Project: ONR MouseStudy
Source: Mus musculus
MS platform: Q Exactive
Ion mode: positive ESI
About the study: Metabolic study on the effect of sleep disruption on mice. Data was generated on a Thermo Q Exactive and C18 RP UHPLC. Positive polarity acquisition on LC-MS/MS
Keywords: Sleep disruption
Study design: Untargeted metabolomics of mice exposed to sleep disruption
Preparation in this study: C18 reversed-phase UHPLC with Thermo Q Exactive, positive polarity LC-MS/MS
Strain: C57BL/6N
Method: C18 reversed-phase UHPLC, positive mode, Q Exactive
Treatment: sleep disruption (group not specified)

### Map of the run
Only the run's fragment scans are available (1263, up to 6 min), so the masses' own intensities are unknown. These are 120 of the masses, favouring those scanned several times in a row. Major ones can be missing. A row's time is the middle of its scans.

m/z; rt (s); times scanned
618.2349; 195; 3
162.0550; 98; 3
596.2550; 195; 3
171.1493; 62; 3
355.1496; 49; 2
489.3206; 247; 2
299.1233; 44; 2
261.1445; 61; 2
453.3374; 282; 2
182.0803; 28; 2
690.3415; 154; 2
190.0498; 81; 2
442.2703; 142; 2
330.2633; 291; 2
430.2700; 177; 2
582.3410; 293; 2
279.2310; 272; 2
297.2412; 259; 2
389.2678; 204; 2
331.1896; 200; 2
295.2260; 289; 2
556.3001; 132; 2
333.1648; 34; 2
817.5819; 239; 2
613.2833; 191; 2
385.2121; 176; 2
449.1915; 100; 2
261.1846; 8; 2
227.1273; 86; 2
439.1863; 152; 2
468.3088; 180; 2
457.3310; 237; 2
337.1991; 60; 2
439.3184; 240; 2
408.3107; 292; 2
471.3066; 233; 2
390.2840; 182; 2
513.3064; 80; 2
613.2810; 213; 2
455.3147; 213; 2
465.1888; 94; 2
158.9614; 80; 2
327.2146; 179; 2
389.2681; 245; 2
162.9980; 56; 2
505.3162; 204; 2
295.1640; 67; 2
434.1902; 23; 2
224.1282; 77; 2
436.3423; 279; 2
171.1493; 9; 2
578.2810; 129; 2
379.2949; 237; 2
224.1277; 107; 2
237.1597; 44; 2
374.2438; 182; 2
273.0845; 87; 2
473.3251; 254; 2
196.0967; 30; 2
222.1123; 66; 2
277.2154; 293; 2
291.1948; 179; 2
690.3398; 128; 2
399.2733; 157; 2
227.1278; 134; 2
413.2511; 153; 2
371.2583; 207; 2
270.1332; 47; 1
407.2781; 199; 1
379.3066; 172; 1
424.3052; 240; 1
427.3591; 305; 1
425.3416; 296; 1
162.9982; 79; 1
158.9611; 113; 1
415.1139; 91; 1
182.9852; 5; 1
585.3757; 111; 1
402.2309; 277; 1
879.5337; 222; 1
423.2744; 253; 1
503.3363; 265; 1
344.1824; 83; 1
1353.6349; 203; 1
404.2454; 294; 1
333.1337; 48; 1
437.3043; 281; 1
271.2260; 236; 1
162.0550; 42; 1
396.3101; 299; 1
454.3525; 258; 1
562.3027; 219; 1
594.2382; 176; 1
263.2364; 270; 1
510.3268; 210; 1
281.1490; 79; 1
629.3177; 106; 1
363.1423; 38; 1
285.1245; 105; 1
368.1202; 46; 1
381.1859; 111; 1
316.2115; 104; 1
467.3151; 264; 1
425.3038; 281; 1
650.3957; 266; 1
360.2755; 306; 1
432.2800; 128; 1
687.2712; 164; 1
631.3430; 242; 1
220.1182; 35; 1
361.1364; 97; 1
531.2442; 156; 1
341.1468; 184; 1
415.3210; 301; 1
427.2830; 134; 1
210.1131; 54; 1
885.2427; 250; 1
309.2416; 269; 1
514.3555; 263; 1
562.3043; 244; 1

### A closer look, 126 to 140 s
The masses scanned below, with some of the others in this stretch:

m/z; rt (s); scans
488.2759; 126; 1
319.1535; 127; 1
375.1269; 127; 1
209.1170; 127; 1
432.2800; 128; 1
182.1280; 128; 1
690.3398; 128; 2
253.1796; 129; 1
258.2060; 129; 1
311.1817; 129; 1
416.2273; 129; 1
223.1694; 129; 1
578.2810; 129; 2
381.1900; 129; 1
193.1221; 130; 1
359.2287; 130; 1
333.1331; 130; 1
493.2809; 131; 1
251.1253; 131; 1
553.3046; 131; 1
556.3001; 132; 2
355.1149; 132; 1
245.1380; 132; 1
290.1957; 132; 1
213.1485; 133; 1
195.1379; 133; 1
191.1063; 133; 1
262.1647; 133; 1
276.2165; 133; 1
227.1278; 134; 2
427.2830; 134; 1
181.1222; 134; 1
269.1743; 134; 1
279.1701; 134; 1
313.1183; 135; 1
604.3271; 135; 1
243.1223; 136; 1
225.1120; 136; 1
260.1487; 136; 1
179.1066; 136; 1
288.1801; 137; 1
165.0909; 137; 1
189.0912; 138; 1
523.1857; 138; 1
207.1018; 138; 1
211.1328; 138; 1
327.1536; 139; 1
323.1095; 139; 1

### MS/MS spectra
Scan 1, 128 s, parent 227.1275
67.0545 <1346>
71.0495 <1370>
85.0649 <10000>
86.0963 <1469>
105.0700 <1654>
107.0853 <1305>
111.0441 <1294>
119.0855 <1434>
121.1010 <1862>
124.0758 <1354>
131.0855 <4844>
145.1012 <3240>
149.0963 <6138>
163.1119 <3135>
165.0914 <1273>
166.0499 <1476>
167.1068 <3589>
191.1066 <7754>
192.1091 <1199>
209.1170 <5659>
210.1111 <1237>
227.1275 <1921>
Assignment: Neutral losses: H2O to 209.1170, 2 H2O to 191.1066, C2H4O2 to 167.1068, CH2O2 + H2O to 163.1119. Low-mass fragments fit 121.1010 C9H13+, 119.0855 C9H11+, 107.0853 C8H11+, 105.0700 C8H9+, 86.0963 C5H12N+, 71.0495 C4H7O+, 67.0545 C5H7+.

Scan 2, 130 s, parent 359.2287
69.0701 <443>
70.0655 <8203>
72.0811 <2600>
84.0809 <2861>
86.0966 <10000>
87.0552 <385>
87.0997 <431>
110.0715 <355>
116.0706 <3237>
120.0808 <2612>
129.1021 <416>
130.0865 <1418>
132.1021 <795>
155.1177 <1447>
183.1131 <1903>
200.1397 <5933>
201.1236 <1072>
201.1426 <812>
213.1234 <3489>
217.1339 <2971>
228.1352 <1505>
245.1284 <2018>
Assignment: Tentatively Asn-Leu-Ile, CCC(C)C(NC(=O)C(CC(C)C)NC(=O)C(N)CC(N)=O)C(=O)O or a related isomer (C16H30N4O5, [M+H]+). (p = 0.52). Class: Polypeptides.
Fragment ions: 245.1284 C14H17N2O2+ | 228.1352 C10H18N3O3+ (C6H13NO2 lost) | 217.1339 C13H17N2O+ | 213.1234 C10H17N2O3+ (C6H14N2O2 lost) | 201.1236 C9H17N2O3+ (C7H14N2O2 lost) | 200.1397 C9H18N3O2+ (C7H13NO3 lost) | 183.1131 C9H15N2O2+ (C7H16N2O3 lost) | 155.1177 C8H15N2O+ | 132.1021 C6H14NO2+ | 130.0865 C6H12NO2+ | 129.1021 C6H13N2O+ | 120.0808 C8H10N+ | 116.0706 C5H10NO2+ | 86.0966 C5H12N+ | 84.0809 C5H10N+ | 72.0811 C4H10N+ | 70.0655 C4H8N+ | 69.0701 C5H9+

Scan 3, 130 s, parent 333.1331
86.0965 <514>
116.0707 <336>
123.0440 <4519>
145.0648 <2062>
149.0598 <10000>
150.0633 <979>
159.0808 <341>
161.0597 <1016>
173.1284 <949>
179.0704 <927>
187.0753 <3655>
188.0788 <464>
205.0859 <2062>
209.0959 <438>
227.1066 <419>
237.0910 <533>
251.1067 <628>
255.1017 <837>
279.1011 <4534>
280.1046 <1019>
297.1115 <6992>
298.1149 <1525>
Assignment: Ion formula C18H21O6+; adduct and structure open. (p = 1.00).
Fragment ions: 297.1115 C18H17O4+ (2 H2O lost) | 279.1011 C18H15O3+ (3 H2O lost) | 255.1017 C16H15O3+ (C2H6O3 lost) | 251.1067 C17H15O2+ | 237.0910 C16H13O2+ | 227.1066 C15H15O2+ (C3H6O4 lost) | 209.0959 C15H13O+ (C3H8O5 lost) | 205.0859 C12H13O3+ (C6H8O3 lost) | 187.0753 C12H11O2+ (C6H10O4 lost) | 179.0704 C10H11O3+ (C8H10O3 lost) | 161.0597 C10H9O2+ (C8H12O4 lost) | 149.0598 C9H9O2+ (C9H12O4 lost) | 145.0648 C10H9O+ (C8H12O5 lost) | 123.0440 C7H7O2+

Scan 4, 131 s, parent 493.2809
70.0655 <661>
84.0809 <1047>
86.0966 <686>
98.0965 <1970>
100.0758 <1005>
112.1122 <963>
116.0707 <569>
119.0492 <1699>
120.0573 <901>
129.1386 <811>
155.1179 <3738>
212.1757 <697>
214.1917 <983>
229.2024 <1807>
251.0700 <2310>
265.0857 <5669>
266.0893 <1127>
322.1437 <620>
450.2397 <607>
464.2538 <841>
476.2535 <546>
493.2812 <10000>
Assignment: Tentatively O=C1C2c3cc(ccc3OC2c2ccc(O)cc2)C2CC(O)=NCCCN1CCCCNCCCN2 or a related isomer (C28H36N4O4, [M+H]+). (p = 0.51).
Structure candidates for C28H36N4O4 [M+H]+, most likely first: O=C1C2c3cc(ccc3OC2c2ccc(O)cc2)C2CC(O)=NCCCN1CCCCNCCCN2: 35% | O=C1CC2NCCCNCCCCN(CCCN1)C(=O)C=Cc1ccc(O)c(c1)Oc1ccc2cc1: 12% | O=C1CC2NCCCNCCCCN(CCCN1)C(=O)C1c3c(cccc32)OC1c1ccc(O)cc1: 11% | O=C1CC2NCCCCNCCCN(CCCN1)C(=O)C1c3cc2ccc3OC1c1ccc(O)cc1: 6% | something else: 36%
Fragment ions: 493.2812 C28H37N4O4+ (precursor) | 476.2535 C28H34N3O4+ (NH3 lost) | 464.2538 C27H34N3O4+ (CH3N lost) | 450.2397 C26H32N3O4+ (C2H5N lost) | 322.1437 C20H20NO3+ (C8H17N3O lost) | 265.0857 C17H13O3+ | 251.0700 C16H11O3+ | 229.2024 C11H25N4O+ | 214.1917 C11H24N3O+ | 212.1757 C11H22N3O+ | 155.1179 C8H15N2O+ | 129.1386 C7H17N2+ | 120.0573 C8H8O+• | 119.0492 C8H7O+ | 116.0707 C5H10NO2+ | 112.1122 C7H14N+ | 100.0758 C5H10NO+ | 98.0965 C6H12N+ | 86.0966 C5H12N+ | 84.0809 C5H10N+ | 70.0655 C4H8N+

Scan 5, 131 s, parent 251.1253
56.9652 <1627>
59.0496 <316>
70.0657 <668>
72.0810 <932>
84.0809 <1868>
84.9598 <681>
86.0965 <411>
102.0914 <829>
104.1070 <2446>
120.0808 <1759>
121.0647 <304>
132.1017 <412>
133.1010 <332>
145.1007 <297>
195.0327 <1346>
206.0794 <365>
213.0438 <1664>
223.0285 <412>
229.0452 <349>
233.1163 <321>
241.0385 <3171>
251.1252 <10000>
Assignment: Low-mass fragments fit 145.1007 C11H13+, 120.0808 C8H10N+, 104.1070 C5H14NO+, 86.0965 C5H12N+, 84.0809 C5H10N+, 72.0810 C4H10N+, 70.0657 C4H8N+, 59.0496 C3H7O+. Commonly read as 120.0808 (phenylalanine immonium), 104.1070 (choline), 84.0809 (lysine or pipecolate immonium), though other structures fit.

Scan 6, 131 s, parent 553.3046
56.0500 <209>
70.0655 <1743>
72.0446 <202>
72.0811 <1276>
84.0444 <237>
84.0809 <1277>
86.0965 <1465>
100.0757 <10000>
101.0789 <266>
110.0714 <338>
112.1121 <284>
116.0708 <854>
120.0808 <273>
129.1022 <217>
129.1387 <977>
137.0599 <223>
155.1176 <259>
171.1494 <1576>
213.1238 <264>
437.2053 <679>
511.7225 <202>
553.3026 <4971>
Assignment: Low-mass fragments fit 129.1387 C7H17N2+, 116.0708 C5H10NO2+, 86.0965 C5H12N+, 84.0809 C5H10N+, 72.0811 C4H10N+, 70.0655 C4H8N+. Commonly read as 70.0655 (proline immonium), though other structures fit.

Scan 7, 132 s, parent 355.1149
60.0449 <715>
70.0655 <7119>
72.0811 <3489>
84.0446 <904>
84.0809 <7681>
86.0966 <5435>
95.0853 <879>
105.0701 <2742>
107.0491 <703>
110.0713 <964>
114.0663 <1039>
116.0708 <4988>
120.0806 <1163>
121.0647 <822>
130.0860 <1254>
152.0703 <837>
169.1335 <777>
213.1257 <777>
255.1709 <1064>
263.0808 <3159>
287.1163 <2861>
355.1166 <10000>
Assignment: Low-mass fragments fit 120.0806 C8H10N+, 116.0708 C5H10NO2+, 105.0701 C8H9+, 95.0853 C7H11+, 86.0966 C5H12N+, 84.0809 C5H10N+, 84.0446 C4H6NO+, 72.0811 C4H10N+, 70.0655 C4H8N+, 60.0449 C2H6NO+. Commonly read as 120.0806 (phenylalanine immonium), 86.0966 (leucine or isoleucine immonium), 84.0809 (lysine or pipecolate immonium), though other structures fit.

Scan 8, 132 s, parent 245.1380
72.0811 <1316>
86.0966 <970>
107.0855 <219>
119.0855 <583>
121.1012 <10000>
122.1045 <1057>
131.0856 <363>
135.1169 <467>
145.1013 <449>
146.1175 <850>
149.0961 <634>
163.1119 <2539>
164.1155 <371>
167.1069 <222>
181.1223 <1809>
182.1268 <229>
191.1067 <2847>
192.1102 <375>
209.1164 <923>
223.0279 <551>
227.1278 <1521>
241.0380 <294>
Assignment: Likely formula C12H20O5 ([M+H]+, ion C12H21O5+). (p = 0.99).
Fragment ions: 227.1278 C12H19O4+ (H2O lost) | 209.1164 C12H17O3+ (2 H2O lost) | 191.1067 C12H15O2+ (3 H2O lost) | 181.1223 C11H17O2+ (CH2O2 + H2O lost) | 163.1119 C11H15O+ | 149.0961 C10H13O+ | 145.1013 C11H13+ | 135.1169 C10H15+ (C2H6O5 lost) | 121.1012 C9H13+ (C3H8O5 lost) | 119.0855 C9H11+

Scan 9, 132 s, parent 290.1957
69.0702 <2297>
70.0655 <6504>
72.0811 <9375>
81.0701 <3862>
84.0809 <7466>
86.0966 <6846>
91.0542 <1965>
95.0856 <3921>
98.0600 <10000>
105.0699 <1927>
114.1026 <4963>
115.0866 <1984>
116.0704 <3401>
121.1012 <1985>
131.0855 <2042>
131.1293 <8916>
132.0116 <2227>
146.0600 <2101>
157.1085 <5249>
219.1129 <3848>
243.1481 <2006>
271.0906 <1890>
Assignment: Ion formula probably C14H28NO5+. (p = 0.53).
Fragment ions: 146.0600 C9H8NO+ | 131.0855 C10H11+ | 121.1012 C9H13+ | 116.0704 C5H10NO2+ (C9H18O3 lost) | 105.0699 C8H9+ | 98.0600 C5H8NO+ (C9H20O4 lost) | 95.0856 C7H11+ (C7H17NO5 lost) | 91.0542 C7H7+ | 86.0966 C5H12N+ | 84.0809 C5H10N+ | 81.0701 C6H9+ | 72.0811 C4H10N+ | 70.0655 C4H8N+ | 69.0702 C5H9+

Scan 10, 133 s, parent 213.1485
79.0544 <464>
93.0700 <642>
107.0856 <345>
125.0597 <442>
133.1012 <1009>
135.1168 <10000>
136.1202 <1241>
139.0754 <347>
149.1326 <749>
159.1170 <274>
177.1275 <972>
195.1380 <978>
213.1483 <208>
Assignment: Ion formula C12H21O3+; adduct and structure open. (p = 1.00).
Fragment ions: 213.1483 C12H21O3+ (precursor) | 195.1380 C12H19O2+ (H2O lost) | 177.1275 C12H17O+ (2 H2O lost) | 149.1326 C11H17+ (CH2O2 + H2O lost) | 135.1168 C10H15+ (C2H6O3 lost) | 133.1012 C10H13+ | 125.0597 C7H9O2+ (C5H12O lost) | 93.0700 C7H9+ (C5H12O3 lost) | 79.0544 C6H7+ (C6H14O3 lost)

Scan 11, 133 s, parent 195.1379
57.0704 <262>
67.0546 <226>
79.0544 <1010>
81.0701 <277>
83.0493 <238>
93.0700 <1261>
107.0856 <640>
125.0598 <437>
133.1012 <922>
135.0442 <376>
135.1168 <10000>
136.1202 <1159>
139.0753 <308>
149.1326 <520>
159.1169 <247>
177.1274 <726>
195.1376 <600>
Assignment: Ion formula C12H19O2+; adduct and structure open. (p = 1.00).
Fragment ions: 195.1376 C12H19O2+ (precursor) | 177.1274 C12H17O+ (H2O lost) | 149.1326 C11H17+ (CH2O2 lost) | 135.1168 C10H15+ (C2H4O2 lost) | 133.1012 C10H13+ (C2H6O2 lost) | 125.0598 C7H9O2+ (C5H10 lost) | 107.0856 C8H11+ (C4H8O2 lost) | 93.0700 C7H9+ (C5H10O2 lost) | 79.0544 C6H7+ (C6H12O2 lost)

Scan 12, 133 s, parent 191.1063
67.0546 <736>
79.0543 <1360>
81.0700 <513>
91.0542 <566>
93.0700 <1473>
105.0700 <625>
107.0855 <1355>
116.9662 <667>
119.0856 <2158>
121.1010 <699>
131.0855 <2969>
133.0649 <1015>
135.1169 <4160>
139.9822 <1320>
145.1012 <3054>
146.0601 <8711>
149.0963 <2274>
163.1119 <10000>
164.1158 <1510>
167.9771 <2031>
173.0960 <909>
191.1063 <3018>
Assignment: Ion formula C12H15O2+; adduct and structure open. (p = 0.99).
Fragment ions: 191.1063 C12H15O2+ (precursor) | 173.0960 C12H13O+ (H2O lost) | 163.1119 C11H15O+ (CO lost) | 149.0963 C10H13O+ (C2H2O lost) | 145.1012 C11H13+ (CH2O2 lost) | 135.1169 C10H15+ (C2O2 lost) | 133.0649 C9H9O+ (C3H6O lost) | 131.0855 C10H11+ (C2H4O2 lost) | 121.1010 C9H13+ (C3H2O2 lost) | 119.0856 C9H11+ (C3H4O2 lost) | 107.0855 C8H11+ (C4H4O2 lost) | 105.0700 C8H9+ (C4H6O2 lost) | 93.0700 C7H9+ (C5H6O2 lost) | 91.0542 C7H7+ (C5H8O2 lost) | 81.0700 C6H9+ (C6H6O2 lost) | 79.0543 C6H7+ (C6H8O2 lost) | 67.0546 C5H7+ (C7H8O2 lost)

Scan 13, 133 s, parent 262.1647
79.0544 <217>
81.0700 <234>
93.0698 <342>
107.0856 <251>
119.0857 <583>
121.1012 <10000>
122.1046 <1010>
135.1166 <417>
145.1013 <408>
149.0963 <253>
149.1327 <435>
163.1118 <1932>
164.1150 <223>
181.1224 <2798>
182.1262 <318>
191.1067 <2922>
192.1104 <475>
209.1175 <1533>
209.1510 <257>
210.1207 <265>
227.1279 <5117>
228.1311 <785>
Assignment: Comes out with scan 8, and the two masses fit one molecule, C12H20O5, as [M+H]+ there and [M+NH4]+ here. That would make the ion C12H24NO5+.
Fragment ions: 227.1279 C12H19O4+ (H2O + NH3 lost) | 209.1175 C12H17O3+ (2 H2O + NH3 lost) | 191.1067 C12H15O2+ | 181.1224 C11H17O2+ | 163.1118 C11H15O+ | 149.1327 C11H17+ | 145.1013 C11H13+ | 135.1166 C10H15+ | 121.1012 C9H13+ | 119.0857 C9H11+

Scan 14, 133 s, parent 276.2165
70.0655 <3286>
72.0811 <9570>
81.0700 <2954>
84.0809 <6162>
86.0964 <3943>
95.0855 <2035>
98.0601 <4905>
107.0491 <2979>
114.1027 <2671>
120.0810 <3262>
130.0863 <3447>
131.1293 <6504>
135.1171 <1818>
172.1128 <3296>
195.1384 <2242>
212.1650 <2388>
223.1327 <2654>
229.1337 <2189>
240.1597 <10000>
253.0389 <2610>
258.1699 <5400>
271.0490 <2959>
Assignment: Ion formula probably C14H30NO4+. A better scan would help confirm this. (p = 0.78).
Fragment ions: 212.1650 C12H22NO2+ | 195.1384 C12H19O2+ | 135.1171 C10H15+ | 130.0863 C6H12NO2+ (C8H18O2 lost) | 120.0810 C8H10N+ | 107.0491 C7H7O+ | 98.0601 C5H8NO+ | 95.0855 C7H11+ | 86.0964 C5H12N+ (C9H18O4 lost) | 84.0809 C5H10N+ (C9H20O4 lost) | 81.0700 C6H9+ | 72.0811 C4H10N+ | 70.0655 C4H8N+

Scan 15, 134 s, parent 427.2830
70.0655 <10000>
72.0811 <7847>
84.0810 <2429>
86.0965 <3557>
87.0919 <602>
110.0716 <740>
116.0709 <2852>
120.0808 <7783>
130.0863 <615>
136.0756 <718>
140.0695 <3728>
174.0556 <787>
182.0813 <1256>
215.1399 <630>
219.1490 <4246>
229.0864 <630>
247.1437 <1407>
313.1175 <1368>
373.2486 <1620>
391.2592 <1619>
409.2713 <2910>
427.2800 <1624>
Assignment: Ion formula probably C22H39N2O6+. (p = 0.56).
Fragment ions: 427.2800 C22H39N2O6+ (precursor) | 409.2713 C22H37N2O5+ (H2O lost) | 391.2592 C22H35N2O4+ (2 H2O lost) | 373.2486 C22H33N2O3+ (3 H2O lost) | 229.0864 C14H13O3+ | 219.1490 C13H19N2O+ | 215.1399 C10H19N2O3+ | 182.0813 C9H12NO3+ | 174.0556 C10H8NO2+ | 136.0756 C8H10NO+ | 130.0863 C6H12NO2+ | 120.0808 C8H10N+ | 116.0709 C5H10NO2+ | 87.0919 C4H11N2+ | 86.0965 C5H12N+ | 84.0810 C5H10N+ | 72.0811 C4H10N+ | 70.0655 C4H8N+

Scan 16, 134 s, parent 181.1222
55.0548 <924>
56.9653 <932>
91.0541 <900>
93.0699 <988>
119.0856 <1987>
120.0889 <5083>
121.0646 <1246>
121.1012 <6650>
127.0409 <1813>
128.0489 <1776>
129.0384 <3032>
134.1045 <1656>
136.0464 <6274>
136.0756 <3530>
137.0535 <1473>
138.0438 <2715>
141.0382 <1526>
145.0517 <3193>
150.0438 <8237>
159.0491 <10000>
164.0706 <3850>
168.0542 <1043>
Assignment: Ion formula C11H17O2+; adduct and structure open. Some main peaks are unassigned, so the spectrum may be mixed.

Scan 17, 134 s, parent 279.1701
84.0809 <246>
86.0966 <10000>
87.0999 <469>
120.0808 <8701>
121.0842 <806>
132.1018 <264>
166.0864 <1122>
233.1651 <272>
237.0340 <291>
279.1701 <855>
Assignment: Level 2: H-Leu-Phe-OH | C15H22N2O3 | [M+H]+ | c1ccccc1CC(NC(=O)C(N)CC(C)C)C(=O)O Ambiguous: H-Phe-Leu-OH (CC(C)CC(NC(=O)C(N)Cc1ccccc1)C(=O)O) fits too.
Fragment ions: 279.1701 C15H23N2O3+ (precursor) | 166.0864 C9H12NO2+ (C6H11NO lost) | 132.1018 C6H14NO2+ (C9H9NO lost) | 120.0808 C8H10N+ (C7H13NO3 lost) | 86.0966 C5H12N+ (C10H11NO3 lost) | 84.0809 C5H10N+ (C10H13NO3 lost)

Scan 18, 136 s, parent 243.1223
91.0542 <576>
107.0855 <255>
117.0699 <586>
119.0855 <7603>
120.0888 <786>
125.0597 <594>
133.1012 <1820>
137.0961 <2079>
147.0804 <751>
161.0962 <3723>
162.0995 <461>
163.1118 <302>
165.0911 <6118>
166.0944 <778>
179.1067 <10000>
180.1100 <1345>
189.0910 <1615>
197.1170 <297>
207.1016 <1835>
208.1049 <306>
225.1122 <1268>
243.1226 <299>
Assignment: Ion formula C12H19O5+; adduct and structure open. (p = 1.00).
Fragment ions: 243.1226 C12H19O5+ (precursor) | 225.1122 C12H17O4+ (H2O lost) | 207.1016 C12H15O3+ (2 H2O lost) | 189.0910 C12H13O2+ (3 H2O lost) | 179.1067 C11H15O2+ (CH2O2 + H2O lost) | 165.0911 C10H13O2+ (C2H6O3 lost) | 161.0962 C11H13O+ | 147.0804 C10H11O+ | 137.0961 C9H13O+ (C3H6O4 lost) | 133.1012 C10H13+ (C2H6O5 lost) | 125.0597 C7H9O2+ (C5H10O3 lost) | 119.0855 C9H11+ (C3H8O5 lost) | 117.0699 C9H9+ | 91.0542 C7H7+ (C5H12O5 lost)

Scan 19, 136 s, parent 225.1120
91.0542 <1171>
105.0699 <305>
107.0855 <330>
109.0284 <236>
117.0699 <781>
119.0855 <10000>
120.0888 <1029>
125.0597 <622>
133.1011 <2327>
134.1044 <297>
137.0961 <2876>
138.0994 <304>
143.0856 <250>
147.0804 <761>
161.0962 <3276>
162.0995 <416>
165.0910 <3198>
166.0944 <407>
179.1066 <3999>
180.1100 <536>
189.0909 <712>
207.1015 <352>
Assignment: Ion formula C12H17O4+; adduct and structure open. (p = 1.00).
Fragment ions: 189.0909 C12H13O2+ (2 H2O lost) | 179.1066 C11H15O2+ (CH2O2 lost) | 165.0910 C10H13O2+ (C2H4O2 lost) | 161.0962 C11H13O+ (CH2O2 + H2O lost) | 147.0804 C10H11O+ (C2H6O3 lost) | 137.0961 C9H13O+ (C3H4O3 lost) | 133.1011 C10H13+ (C2H4O4 lost) | 125.0597 C7H9O2+ (C5H8O2 lost) | 119.0855 C9H11+ (C3H6O4 lost) | 117.0699 C9H9+ (C3H8O4 lost) | 91.0542 C7H7+ (C5H10O4 lost)

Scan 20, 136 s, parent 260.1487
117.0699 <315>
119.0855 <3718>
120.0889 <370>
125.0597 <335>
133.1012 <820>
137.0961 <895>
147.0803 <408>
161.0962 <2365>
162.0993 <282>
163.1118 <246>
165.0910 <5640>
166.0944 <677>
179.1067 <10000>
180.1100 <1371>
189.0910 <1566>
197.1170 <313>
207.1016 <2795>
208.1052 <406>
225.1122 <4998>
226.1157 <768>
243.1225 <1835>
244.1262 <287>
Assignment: Likely formula C12H18O5 ([M+NH4]+, ion C12H22NO5+). (p = 0.98).
Fragment ions: 243.1225 C12H19O5+ (NH3 lost) | 225.1122 C12H17O4+ (H2O + NH3 lost) | 207.1016 C12H15O3+ (2 H2O + NH3 lost) | 189.0910 C12H13O2+ | 179.1067 C11H15O2+ | 165.0910 C10H13O2+ | 161.0962 C11H13O+ | 147.0803 C10H11O+ | 137.0961 C9H13O+ (C3H9NO4 lost) | 133.1012 C10H13+ | 119.0855 C9H11+

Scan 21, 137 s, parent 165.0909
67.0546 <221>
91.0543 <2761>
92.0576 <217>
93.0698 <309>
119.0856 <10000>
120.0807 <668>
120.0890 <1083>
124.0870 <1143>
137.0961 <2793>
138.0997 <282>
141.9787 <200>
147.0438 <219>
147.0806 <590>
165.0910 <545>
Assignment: Ion formula C10H13O2+; adduct and structure open. (p = 1.00).
Fragment ions: 165.0910 C10H13O2+ (precursor) | 147.0806 C10H11O+ (H2O lost) | 137.0961 C9H13O+ (CO lost) | 119.0856 C9H11+ (CH2O2 lost) | 91.0543 C7H7+ (C3H6O2 lost)

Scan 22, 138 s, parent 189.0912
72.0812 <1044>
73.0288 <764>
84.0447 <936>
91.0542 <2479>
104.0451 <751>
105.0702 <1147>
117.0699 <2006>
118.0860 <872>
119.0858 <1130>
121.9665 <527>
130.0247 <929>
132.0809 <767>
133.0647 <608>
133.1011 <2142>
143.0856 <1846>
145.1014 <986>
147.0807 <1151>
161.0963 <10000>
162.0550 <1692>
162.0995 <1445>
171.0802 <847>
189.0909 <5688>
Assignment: Ion formula C12H13O2+; adduct and structure open. (p = 0.99).
Fragment ions: 189.0909 C12H13O2+ (precursor) | 171.0802 C12H11O+ (H2O lost) | 161.0963 C11H13O+ (CO lost) | 147.0807 C10H11O+ (C2H2O lost) | 145.1014 C11H13+ (CO2 lost) | 143.0856 C11H11+ (CH2O2 lost) | 133.1011 C10H13+ (C2O2 lost) | 133.0647 C9H9O+ (C3H4O lost) | 119.0858 C9H11+ (C3H2O2 lost) | 117.0699 C9H9+ (C3H4O2 lost) | 105.0702 C8H9+ (C4H4O2 lost) | 91.0542 C7H7+ (C5H6O2 lost) | 73.0288 C3H5O2+ (C9H8 lost)

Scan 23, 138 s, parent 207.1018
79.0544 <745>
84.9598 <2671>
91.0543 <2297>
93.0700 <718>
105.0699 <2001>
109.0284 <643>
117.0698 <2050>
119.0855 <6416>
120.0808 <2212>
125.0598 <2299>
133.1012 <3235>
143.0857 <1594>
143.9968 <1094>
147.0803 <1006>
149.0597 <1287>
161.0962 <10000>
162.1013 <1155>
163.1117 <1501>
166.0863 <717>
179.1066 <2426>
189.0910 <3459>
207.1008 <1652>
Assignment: Appears at about the same time as scan 20, and together they fit one molecule, C12H18O5, as [M+NH4]+ there and [M+H-2H2O]+ here. The ion is then C12H15O3+.
Fragment ions: 207.1008 C12H15O3+ (precursor) | 189.0910 C12H13O2+ (H2O lost) | 179.1066 C11H15O2+ (CO lost) | 163.1117 C11H15O+ (CO2 lost) | 161.0962 C11H13O+ (CH2O2 lost) | 149.0597 C9H9O2+ (C3H6O lost) | 147.0803 C10H11O+ (C2H4O2 lost) | 143.0857 C11H11+ (CH2O2 + H2O lost) | 133.1012 C10H13+ (C2H2O3 lost) | 125.0598 C7H9O2+ (C5H6O lost) | 119.0855 C9H11+ (C3H4O3 lost) | 117.0698 C9H9+ (C3H6O3 lost) | 109.0284 C6H5O2+ (C6H10O lost) | 105.0699 C8H9+ (C4H6O3 lost) | 93.0700 C7H9+ (C5H6O3 lost) | 91.0543 C7H7+ (C5H8O3 lost) | 79.0544 C6H7+ (C6H8O3 lost)

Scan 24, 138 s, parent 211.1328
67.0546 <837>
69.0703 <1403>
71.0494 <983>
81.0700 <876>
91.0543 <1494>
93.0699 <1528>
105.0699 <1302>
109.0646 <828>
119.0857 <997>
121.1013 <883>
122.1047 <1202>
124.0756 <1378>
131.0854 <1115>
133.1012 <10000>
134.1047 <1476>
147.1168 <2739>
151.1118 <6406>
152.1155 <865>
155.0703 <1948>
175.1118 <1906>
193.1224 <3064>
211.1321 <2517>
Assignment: Neutral formula C12H18O3 ([M+H]+); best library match Jasmonic acid, SMILES CCC=CCC1C(=O)CCC1CC(=O)O.
Fragment ions: 211.1321 C12H19O3+ (precursor) | 193.1224 C12H17O2+ (H2O lost) | 175.1118 C12H15O+ (2 H2O lost) | 155.0703 C8H11O3+ (*CC1C(=O)CCC1CC(=O)O) | 151.1118 C10H15O+ (*C1CCC(=O)C1CC=CCC) | 147.1168 C11H15+ (CH2O2 + H2O lost) | 133.1012 C10H13+ (C2H6O3 lost) | 131.0854 C10H11+ | 121.1013 C9H13+ (C3H6O3 lost) | 119.0857 C9H11+ (C3H8O3 lost) | 109.0646 C7H9O+ (C5H10O2 lost) | 105.0699 C8H9+ (C4H10O3 lost) | 93.0699 C7H9+ (C5H10O3 lost) | 91.0543 C7H7+ (C5H12O3 lost) | 81.0700 C6H9+ (C6H10O3 lost) | 71.0494 C4H7O+ (C8H12O2 lost) | 69.0703 C5H9+ (*CC=CCC) | 67.0546 C5H7+ (C7H12O3 lost)

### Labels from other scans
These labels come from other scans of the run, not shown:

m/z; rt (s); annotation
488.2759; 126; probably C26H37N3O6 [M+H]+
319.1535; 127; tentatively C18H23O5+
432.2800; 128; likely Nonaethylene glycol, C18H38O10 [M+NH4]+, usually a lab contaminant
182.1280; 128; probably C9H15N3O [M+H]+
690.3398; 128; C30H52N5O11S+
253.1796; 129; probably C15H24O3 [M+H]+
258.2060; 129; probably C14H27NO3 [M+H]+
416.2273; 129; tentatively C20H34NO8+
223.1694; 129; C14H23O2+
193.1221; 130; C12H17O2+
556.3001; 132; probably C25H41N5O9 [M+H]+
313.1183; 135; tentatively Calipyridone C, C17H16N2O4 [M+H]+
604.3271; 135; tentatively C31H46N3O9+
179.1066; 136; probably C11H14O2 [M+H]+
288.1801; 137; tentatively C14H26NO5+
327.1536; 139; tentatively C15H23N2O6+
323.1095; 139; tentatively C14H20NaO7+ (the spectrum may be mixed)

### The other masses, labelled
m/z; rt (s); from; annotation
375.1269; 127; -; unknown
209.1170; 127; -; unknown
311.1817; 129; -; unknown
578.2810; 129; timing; probably [M+Na]+ of the molecule that gives 556.3001 (C25H41N5O9)
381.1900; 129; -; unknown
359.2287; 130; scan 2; tentatively Asn-Leu-Ile or an isomer, C16H30N4O5 [M+H]+
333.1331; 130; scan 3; C18H21O6+
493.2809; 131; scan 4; tentatively O=C1C2c3cc(ccc3OC2c2ccc(O)cc2)C2CC(O)=NCCCN1CCCCNCCCN2 or an isomer, C28H36N4O4 [M+H]+
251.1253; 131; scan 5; unknown
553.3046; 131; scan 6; unknown
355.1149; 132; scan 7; unknown
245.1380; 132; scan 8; probably C12H20O5 [M+H]+
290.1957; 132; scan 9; tentatively C14H28NO5+
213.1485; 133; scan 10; C12H21O3+
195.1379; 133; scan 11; C12H19O2+
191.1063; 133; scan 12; C12H15O2+
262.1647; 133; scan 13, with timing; probably [M+NH4]+ of the molecule that gives 245.1380 (C12H20O5)
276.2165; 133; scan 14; tentatively C14H30NO4+
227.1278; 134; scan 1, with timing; probably [M+H-H2O]+ of the molecule that gives 245.1380 (C12H20O5)
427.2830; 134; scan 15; tentatively C22H39N2O6+
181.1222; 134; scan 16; probably C11H17O2+ (the spectrum may be mixed)
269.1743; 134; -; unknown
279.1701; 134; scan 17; putatively H-Leu-Phe-OH or an isomer, C15H22N2O3 [M+H]+
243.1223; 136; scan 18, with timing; probably [M+H]+ of the molecule that gives 260.1487 (C12H18O5)
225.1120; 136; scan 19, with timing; probably [M+H-H2O]+ of the molecule that gives 260.1487 (C12H18O5)
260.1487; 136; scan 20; probably C12H18O5 [M+NH4]+
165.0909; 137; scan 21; C10H13O2+
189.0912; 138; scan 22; C12H13O2+
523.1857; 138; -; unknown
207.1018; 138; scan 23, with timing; probably [M+H-2H2O]+ of the molecule that gives 260.1487 (C12H18O5)
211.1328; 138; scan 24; putatively Jasmonic acid, C12H18O3 [M+H]+

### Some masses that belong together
- At 132 s, 2 masses probably come from one molecule, C25H41N5O9: 556.3001 [M+H]+ and 578.2810 [M+Na]+.
- At 132 s, 3 masses probably come from one molecule, C12H20O5: 245.1380 [M+H]+, 262.1647 [M+NH4]+ and 227.1278 [M+H-H2O]+.
- At 136 s, 4 masses probably come from one molecule, C12H18O5: 260.1487 [M+NH4]+, 243.1223 [M+H]+, 225.1120 [M+H-H2O]+ and 207.1018 [M+H-2H2O]+.